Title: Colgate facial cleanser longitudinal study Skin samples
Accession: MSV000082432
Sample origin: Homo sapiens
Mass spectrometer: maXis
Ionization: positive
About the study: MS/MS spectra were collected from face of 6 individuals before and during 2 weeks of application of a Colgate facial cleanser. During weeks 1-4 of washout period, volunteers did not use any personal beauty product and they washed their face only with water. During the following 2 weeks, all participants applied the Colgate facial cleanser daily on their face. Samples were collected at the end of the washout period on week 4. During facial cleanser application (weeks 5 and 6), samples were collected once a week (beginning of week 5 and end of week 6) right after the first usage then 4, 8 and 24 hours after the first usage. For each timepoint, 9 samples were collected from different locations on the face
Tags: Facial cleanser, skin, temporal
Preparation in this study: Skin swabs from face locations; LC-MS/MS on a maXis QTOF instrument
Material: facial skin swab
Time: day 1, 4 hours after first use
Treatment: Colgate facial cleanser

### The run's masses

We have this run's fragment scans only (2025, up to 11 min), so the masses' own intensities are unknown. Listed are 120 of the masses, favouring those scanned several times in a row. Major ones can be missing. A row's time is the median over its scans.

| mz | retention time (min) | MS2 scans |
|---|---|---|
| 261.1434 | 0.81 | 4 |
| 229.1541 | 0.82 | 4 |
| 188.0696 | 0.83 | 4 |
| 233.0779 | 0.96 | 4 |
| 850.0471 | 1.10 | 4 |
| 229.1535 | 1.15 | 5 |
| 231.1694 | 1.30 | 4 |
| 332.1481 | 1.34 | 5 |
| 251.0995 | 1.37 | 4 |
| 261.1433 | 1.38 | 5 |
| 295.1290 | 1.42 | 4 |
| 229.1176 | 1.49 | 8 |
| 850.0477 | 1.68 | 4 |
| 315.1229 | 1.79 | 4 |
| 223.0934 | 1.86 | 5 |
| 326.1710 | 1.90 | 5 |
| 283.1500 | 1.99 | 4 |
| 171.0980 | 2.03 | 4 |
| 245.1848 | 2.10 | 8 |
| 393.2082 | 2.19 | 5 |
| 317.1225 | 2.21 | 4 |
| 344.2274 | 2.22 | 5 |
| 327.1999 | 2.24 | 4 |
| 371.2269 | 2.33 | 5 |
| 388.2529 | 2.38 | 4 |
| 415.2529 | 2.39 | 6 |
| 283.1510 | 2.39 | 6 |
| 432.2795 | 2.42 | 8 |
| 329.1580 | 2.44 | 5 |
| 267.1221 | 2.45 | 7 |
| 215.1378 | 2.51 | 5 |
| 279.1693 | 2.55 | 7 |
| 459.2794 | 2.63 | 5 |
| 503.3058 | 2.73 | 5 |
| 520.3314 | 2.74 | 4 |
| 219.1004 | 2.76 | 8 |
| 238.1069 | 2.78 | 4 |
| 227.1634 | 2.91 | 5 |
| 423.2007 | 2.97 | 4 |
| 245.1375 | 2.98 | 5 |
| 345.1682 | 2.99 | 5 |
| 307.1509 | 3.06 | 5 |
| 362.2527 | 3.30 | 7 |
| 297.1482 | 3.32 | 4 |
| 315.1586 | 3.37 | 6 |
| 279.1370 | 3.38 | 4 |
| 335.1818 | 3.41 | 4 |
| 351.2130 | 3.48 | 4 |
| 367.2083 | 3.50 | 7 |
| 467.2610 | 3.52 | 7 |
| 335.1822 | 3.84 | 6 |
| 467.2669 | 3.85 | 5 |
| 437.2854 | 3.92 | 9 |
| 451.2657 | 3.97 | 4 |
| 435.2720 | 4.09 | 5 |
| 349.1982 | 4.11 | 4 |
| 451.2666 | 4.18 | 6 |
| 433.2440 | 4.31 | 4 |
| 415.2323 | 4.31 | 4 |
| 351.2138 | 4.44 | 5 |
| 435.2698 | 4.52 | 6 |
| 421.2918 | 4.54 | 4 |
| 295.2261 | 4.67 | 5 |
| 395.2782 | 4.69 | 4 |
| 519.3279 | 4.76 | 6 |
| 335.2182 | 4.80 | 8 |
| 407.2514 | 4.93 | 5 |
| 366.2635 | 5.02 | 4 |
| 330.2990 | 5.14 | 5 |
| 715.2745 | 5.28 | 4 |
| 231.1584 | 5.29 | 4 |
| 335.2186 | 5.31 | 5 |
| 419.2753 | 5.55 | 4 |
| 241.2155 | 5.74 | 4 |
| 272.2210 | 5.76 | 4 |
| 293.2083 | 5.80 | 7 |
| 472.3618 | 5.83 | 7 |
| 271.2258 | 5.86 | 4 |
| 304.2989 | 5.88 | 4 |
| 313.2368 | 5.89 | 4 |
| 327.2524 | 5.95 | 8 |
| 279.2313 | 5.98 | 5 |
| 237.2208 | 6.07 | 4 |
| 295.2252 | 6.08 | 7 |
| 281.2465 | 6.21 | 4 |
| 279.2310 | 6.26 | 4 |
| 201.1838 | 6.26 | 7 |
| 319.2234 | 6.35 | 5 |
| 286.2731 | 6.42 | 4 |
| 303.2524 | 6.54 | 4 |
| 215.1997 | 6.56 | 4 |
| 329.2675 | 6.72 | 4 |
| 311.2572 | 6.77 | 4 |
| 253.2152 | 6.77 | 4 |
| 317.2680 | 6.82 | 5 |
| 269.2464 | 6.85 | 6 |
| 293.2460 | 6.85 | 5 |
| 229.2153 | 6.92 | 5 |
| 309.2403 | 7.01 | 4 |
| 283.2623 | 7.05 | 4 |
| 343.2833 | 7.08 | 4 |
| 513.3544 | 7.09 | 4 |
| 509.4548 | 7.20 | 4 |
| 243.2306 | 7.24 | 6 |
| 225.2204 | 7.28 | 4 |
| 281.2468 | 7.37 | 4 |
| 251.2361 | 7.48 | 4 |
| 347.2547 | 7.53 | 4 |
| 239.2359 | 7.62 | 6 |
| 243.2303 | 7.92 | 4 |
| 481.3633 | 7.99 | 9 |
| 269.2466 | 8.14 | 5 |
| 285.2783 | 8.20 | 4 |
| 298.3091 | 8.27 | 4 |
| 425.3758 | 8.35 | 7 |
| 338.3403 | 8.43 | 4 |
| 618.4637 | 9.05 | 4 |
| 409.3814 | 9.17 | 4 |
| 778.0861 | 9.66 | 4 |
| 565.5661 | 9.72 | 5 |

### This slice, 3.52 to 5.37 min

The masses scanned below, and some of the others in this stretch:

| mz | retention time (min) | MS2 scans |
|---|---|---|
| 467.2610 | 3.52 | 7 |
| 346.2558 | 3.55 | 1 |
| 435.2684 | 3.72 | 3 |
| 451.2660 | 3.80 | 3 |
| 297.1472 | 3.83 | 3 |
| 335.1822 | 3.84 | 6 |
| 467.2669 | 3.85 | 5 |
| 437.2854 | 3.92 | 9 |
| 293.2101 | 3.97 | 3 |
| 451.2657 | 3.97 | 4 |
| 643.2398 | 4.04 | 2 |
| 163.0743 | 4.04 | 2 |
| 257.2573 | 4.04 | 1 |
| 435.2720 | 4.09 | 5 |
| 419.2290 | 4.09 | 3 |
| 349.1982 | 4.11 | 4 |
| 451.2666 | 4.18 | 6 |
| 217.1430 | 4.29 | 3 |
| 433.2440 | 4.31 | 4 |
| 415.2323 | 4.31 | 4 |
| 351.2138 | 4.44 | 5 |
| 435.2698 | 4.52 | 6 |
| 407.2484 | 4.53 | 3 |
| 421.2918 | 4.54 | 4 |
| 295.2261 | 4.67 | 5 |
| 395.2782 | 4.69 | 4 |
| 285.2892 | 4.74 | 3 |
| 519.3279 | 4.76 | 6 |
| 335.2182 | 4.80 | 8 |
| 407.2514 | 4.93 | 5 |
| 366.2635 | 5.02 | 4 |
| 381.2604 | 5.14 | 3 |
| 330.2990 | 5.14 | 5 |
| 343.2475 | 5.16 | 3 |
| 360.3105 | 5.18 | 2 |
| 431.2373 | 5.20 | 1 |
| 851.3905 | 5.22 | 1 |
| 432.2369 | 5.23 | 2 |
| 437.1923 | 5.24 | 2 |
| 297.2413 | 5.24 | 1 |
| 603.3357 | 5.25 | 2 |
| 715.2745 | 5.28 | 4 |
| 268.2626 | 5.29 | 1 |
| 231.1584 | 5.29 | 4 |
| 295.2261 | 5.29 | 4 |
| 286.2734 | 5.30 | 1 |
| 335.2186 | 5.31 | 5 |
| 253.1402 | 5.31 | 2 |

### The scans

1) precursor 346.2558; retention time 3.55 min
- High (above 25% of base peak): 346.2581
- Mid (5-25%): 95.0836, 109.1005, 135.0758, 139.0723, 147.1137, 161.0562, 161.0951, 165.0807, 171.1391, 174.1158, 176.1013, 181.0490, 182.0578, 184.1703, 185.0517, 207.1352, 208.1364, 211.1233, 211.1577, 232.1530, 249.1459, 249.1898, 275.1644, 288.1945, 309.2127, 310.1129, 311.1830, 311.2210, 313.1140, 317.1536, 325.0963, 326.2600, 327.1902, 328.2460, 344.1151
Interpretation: Best ion formula, uncertain: C18H36NO5+. This scan alone may not settle the call.

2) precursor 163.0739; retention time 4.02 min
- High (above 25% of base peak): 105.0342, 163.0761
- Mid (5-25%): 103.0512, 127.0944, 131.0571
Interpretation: Likely formula C10H10O2 ([M+H]+, ion C10H11O2+). This scan alone may not settle the call.
Annotated peaks:
105.0342: C7H5O+
163.0761: precursor
Chance of each structure for C10H10O2 [M+H]+:
0.28 Benzoylacetone, CC(=O)CC(=O)c1ccccc1
0.09 Allyl benzoate, C=CCOC(=O)c1ccccc1
0.05 2-(methoxymethyl)-1-benzofuran, COCc1cc2ccccc2o1
0.58 other

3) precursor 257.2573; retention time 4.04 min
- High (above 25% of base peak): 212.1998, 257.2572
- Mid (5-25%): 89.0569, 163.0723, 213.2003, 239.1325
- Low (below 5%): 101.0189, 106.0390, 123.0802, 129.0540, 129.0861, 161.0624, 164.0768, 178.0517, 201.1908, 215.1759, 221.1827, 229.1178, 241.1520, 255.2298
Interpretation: Likely N-[3-(dimethylamino)propyl]decanamide, CCCCCCCCCC(=O)NCCCN(C)C (C15H32N2O, [M+H]+). This scan alone may not settle the call.
Annotated peaks:
123.0802: C8H11O+
212.1998: C13H26NO+
257.2572: precursor
Chance of each structure for C15H32N2O [M+H]+:
0.73 N-[3-(dimethylamino)propyl]decanamide, CCCCCCCCCC(=O)NCCCN(C)C
0.27 other

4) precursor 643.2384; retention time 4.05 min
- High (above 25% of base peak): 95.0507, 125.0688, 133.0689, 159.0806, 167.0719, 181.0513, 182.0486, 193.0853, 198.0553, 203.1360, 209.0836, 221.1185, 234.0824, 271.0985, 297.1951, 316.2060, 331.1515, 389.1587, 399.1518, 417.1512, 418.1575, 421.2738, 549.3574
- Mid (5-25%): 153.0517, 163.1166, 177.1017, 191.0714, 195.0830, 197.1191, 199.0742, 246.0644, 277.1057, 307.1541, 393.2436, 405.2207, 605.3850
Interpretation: Ion formula C33H39O13+; adduct and structure open. This scan alone may not settle the call.

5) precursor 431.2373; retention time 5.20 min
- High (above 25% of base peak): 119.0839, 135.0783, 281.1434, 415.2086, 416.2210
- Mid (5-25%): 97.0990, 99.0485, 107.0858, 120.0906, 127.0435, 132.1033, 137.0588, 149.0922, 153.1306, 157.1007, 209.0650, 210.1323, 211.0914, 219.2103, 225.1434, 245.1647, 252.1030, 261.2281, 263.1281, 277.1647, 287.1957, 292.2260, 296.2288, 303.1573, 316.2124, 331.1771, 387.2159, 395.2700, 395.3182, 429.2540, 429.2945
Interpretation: Fragments with one fitting formula: 157.1007 C12H13+, 107.0858 C8H11+.

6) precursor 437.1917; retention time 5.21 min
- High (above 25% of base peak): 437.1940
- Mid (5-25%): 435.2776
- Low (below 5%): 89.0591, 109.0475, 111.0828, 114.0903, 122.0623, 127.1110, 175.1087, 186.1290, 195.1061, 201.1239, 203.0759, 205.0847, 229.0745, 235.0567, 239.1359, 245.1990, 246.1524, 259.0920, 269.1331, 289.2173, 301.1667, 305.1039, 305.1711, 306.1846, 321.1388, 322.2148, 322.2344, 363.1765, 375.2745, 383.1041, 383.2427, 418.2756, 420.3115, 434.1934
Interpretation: Best ion formula, uncertain: C24H30NaO6+. This scan alone may not settle the call.

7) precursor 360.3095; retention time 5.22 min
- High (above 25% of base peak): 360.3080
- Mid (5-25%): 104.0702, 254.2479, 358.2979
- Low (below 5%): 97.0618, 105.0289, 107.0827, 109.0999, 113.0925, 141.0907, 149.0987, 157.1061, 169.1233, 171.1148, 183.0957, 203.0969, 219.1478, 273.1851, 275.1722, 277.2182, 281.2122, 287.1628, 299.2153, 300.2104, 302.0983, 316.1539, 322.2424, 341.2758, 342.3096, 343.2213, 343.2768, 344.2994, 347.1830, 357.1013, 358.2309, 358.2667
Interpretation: Best ion formula, uncertain: C20H42NO4+.

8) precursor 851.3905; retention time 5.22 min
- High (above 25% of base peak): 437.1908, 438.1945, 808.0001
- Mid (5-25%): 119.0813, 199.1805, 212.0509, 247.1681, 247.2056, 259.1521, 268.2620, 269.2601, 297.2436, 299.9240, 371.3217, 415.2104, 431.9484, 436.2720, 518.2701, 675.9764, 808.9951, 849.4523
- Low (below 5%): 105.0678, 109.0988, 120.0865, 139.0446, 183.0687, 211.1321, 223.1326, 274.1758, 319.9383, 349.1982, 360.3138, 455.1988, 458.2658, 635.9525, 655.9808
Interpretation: Best ion formula, uncertain: C48H60NaO12+. This scan alone may not settle the call.
Annotated peaks:
211.1321: C12H19O3+
223.1326: C13H19O3+
247.2056: C17H27O+
297.2436: C18H33O3+

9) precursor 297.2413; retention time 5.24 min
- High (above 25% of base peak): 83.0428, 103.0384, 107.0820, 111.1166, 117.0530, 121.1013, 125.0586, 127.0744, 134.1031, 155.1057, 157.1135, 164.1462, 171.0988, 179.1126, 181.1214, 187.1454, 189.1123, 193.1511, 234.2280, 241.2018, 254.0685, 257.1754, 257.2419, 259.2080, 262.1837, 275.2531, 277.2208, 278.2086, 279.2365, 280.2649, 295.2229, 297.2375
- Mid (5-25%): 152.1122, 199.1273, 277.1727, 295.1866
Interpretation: Fragments with one fitting formula: 121.1013 C9H13+, 111.1166 C8H15+, 103.0384 C4H7O3+.

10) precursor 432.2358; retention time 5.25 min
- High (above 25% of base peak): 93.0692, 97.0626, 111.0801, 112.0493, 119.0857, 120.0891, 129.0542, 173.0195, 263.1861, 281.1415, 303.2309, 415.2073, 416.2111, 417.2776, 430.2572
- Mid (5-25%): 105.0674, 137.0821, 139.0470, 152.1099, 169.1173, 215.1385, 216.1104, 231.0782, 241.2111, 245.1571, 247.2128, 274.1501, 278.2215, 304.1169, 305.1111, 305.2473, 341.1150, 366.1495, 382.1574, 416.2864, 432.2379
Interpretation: Ion formula C24H34NO6+; adduct and structure open. This scan alone may not settle the call.

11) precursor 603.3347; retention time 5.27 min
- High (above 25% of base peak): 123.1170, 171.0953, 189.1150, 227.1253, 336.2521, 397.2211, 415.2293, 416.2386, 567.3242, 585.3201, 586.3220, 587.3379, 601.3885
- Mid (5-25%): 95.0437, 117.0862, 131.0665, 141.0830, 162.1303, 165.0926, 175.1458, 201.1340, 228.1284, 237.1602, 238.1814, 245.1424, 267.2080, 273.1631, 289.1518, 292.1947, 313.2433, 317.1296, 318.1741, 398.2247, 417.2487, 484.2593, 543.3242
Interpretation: Ion formula C30H51O12+; adduct and structure open. This scan alone may not settle the call. Some main peaks are unassigned, so the spectrum may be mixed.

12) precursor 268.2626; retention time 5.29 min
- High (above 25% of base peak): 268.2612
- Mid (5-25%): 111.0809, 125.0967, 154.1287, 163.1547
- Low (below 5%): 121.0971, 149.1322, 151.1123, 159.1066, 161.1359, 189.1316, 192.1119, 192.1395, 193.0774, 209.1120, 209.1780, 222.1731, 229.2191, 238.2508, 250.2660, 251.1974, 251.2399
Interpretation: Best ion formula, uncertain: C17H34NO+.

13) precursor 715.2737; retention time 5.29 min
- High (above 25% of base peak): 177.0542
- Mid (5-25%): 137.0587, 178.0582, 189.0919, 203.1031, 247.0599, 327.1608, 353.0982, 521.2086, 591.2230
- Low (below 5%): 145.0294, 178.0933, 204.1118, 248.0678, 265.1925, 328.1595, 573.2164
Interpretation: Likely COc1cc(C=CC(=O)OCC(Cc2ccc(O)c(OC)c2)C(COC(=O)C=Cc2ccc(O)c(OC)c2)Cc2ccc(O)c(OC)c2)ccc1O (C40H42O12, [M+H]+). Class: Dibenzylbutane lignans.
Annotated peaks:
137.0587: C8H9O2+ from *Cc1ccc(O)c(OC)c1
177.0542: C10H9O3+ feruloyl acylium
189.0919: C12H13O2+
247.0599: C13H11O5+
327.1608: C20H23O4+
521.2086: C37H29O3+
591.2230: C33H35O10+
Chance of each structure for C40H42O12 [M+H]+:
0.71 COc1cc(C=CC(=O)OCC(Cc2ccc(O)c(OC)c2)C(COC(=O)C=Cc2ccc(O)c(OC)c2)Cc2ccc(O)c(OC)c2)ccc1O
0.04 COc1ccc(C=CC(=O)OCC(Cc2ccc(O)c(OC)c2)C(COC(=O)C=Cc2ccc(O)c(OC)c2)Cc2ccc(O)c(OC)c2)cc1O
0.25 other

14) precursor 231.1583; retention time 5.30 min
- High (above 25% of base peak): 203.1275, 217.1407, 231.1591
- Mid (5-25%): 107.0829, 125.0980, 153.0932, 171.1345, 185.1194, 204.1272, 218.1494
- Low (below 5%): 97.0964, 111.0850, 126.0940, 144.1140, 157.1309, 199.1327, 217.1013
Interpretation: Likely formula C12H22O4 ([M+H]+, ion C12H23O4+). This scan alone may not settle the call.
Annotated peaks:
203.1275: C10H19O4+
231.1591: precursor
Chance of each structure for C12H22O4 [M+H]+:
0.31 9-O-ethyl 1-O-methyl nonanedioate, CCOC(=O)CCCCCCCC(=O)OC
0.12 10-ethoxy-10-oxodecanoic acid, CCOC(=O)CCCCCCCCC(=O)O
0.03 ethyl 8-acetyloxyoctanoate, CCOC(=O)CCCCCCCOC(C)=O
0.03 ethyl 5-acetyloxyoctanoate, CCCC(CCCC(=O)OCC)OC(C)=O
0.51 other

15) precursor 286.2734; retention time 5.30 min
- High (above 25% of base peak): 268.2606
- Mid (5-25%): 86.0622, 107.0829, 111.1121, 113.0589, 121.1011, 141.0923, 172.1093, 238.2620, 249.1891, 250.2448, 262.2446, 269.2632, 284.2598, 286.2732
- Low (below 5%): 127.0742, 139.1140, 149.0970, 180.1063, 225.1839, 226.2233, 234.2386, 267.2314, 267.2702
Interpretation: Ion formula C17H36NO2+; adduct and structure open. This scan alone may not settle the call.

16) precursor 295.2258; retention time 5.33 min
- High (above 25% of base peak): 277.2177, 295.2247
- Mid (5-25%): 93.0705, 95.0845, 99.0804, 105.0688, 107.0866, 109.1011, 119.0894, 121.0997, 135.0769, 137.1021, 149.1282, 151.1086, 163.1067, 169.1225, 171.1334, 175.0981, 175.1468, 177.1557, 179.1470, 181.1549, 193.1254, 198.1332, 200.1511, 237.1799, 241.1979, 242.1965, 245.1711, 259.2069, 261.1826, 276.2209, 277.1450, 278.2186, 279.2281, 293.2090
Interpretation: Ion formula C18H31O3+; adduct and structure open.

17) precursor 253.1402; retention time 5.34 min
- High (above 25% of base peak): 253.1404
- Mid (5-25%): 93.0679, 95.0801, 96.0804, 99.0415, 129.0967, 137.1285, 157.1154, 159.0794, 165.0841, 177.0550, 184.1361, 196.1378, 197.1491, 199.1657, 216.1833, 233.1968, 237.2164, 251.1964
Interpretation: Comes out with scan 14, and together they fit one molecule, C12H22O4, as [M+H]+ there and [M+Na]+ here. That would make the ion C12H22NaO4+.

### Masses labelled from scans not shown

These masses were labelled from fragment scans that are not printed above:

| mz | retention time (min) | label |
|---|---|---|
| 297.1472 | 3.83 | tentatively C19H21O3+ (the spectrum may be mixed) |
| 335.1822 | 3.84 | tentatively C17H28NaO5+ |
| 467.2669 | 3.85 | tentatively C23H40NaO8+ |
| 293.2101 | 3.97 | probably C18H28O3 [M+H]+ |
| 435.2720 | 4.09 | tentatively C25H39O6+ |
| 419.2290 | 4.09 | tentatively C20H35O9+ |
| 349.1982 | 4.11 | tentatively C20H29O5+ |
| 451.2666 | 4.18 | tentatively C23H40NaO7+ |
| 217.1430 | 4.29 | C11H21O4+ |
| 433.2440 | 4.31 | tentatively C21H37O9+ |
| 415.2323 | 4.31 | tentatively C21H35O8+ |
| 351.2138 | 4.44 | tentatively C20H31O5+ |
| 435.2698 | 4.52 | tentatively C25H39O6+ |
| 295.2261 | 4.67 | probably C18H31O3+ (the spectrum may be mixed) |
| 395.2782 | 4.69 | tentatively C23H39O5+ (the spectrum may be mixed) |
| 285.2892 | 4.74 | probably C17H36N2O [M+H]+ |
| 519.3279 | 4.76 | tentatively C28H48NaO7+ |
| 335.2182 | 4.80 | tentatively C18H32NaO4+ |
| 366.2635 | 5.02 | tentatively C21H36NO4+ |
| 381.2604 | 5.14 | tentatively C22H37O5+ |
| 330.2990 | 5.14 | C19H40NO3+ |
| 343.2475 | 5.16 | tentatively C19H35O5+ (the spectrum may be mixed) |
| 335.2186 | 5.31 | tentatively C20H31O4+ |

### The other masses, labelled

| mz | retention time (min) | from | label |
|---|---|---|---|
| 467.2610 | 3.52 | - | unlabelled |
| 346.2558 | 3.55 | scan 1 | tentatively C18H36NO5+ |
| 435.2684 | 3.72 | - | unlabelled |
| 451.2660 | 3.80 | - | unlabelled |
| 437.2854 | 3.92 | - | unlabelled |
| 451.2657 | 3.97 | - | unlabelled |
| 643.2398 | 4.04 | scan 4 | probably C33H39O13+ |
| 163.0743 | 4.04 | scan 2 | probably C10H10O2 [M+H]+ |
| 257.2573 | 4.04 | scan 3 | likely N-[3-(dimethylamino)propyl]decanamide, C15H32N2O [M+H]+, usually a lab contaminant |
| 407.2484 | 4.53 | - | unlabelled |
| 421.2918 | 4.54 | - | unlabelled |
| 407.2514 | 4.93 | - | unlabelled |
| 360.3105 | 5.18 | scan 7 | tentatively C20H42NO4+ |
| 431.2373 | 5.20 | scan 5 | unlabelled |
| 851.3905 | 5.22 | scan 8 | tentatively C48H60NaO12+ |
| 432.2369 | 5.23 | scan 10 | probably C24H34NO6+ |
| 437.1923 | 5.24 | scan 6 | tentatively C24H30NaO6+ |
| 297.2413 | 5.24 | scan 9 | unlabelled |
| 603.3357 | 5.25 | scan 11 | probably C30H51O12+ (the spectrum may be mixed) |
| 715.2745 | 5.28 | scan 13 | likely COc1cc(C=CC(=O)OCC(Cc2ccc(O)c(OC)c2)C(COC(=O)C=Cc2ccc(O)c(OC)c2)Cc2ccc(O)c(OC)c2)ccc1O, C40H42O12 [M+H]+ |
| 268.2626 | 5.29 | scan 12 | tentatively C17H34NO+ |
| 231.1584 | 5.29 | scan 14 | probably C12H22O4 [M+H]+ |
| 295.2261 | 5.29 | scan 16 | probably C18H31O3+ |
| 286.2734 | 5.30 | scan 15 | probably C17H36NO2+ |
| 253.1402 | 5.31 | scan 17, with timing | probably [M+Na]+ of the molecule that gives 231.1584 (C12H22O4) |

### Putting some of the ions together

- At 5.29 min, 2 masses probably come from one molecule, C12H22O4: 231.1584 [M+H]+ and 253.1402 [M+Na]+.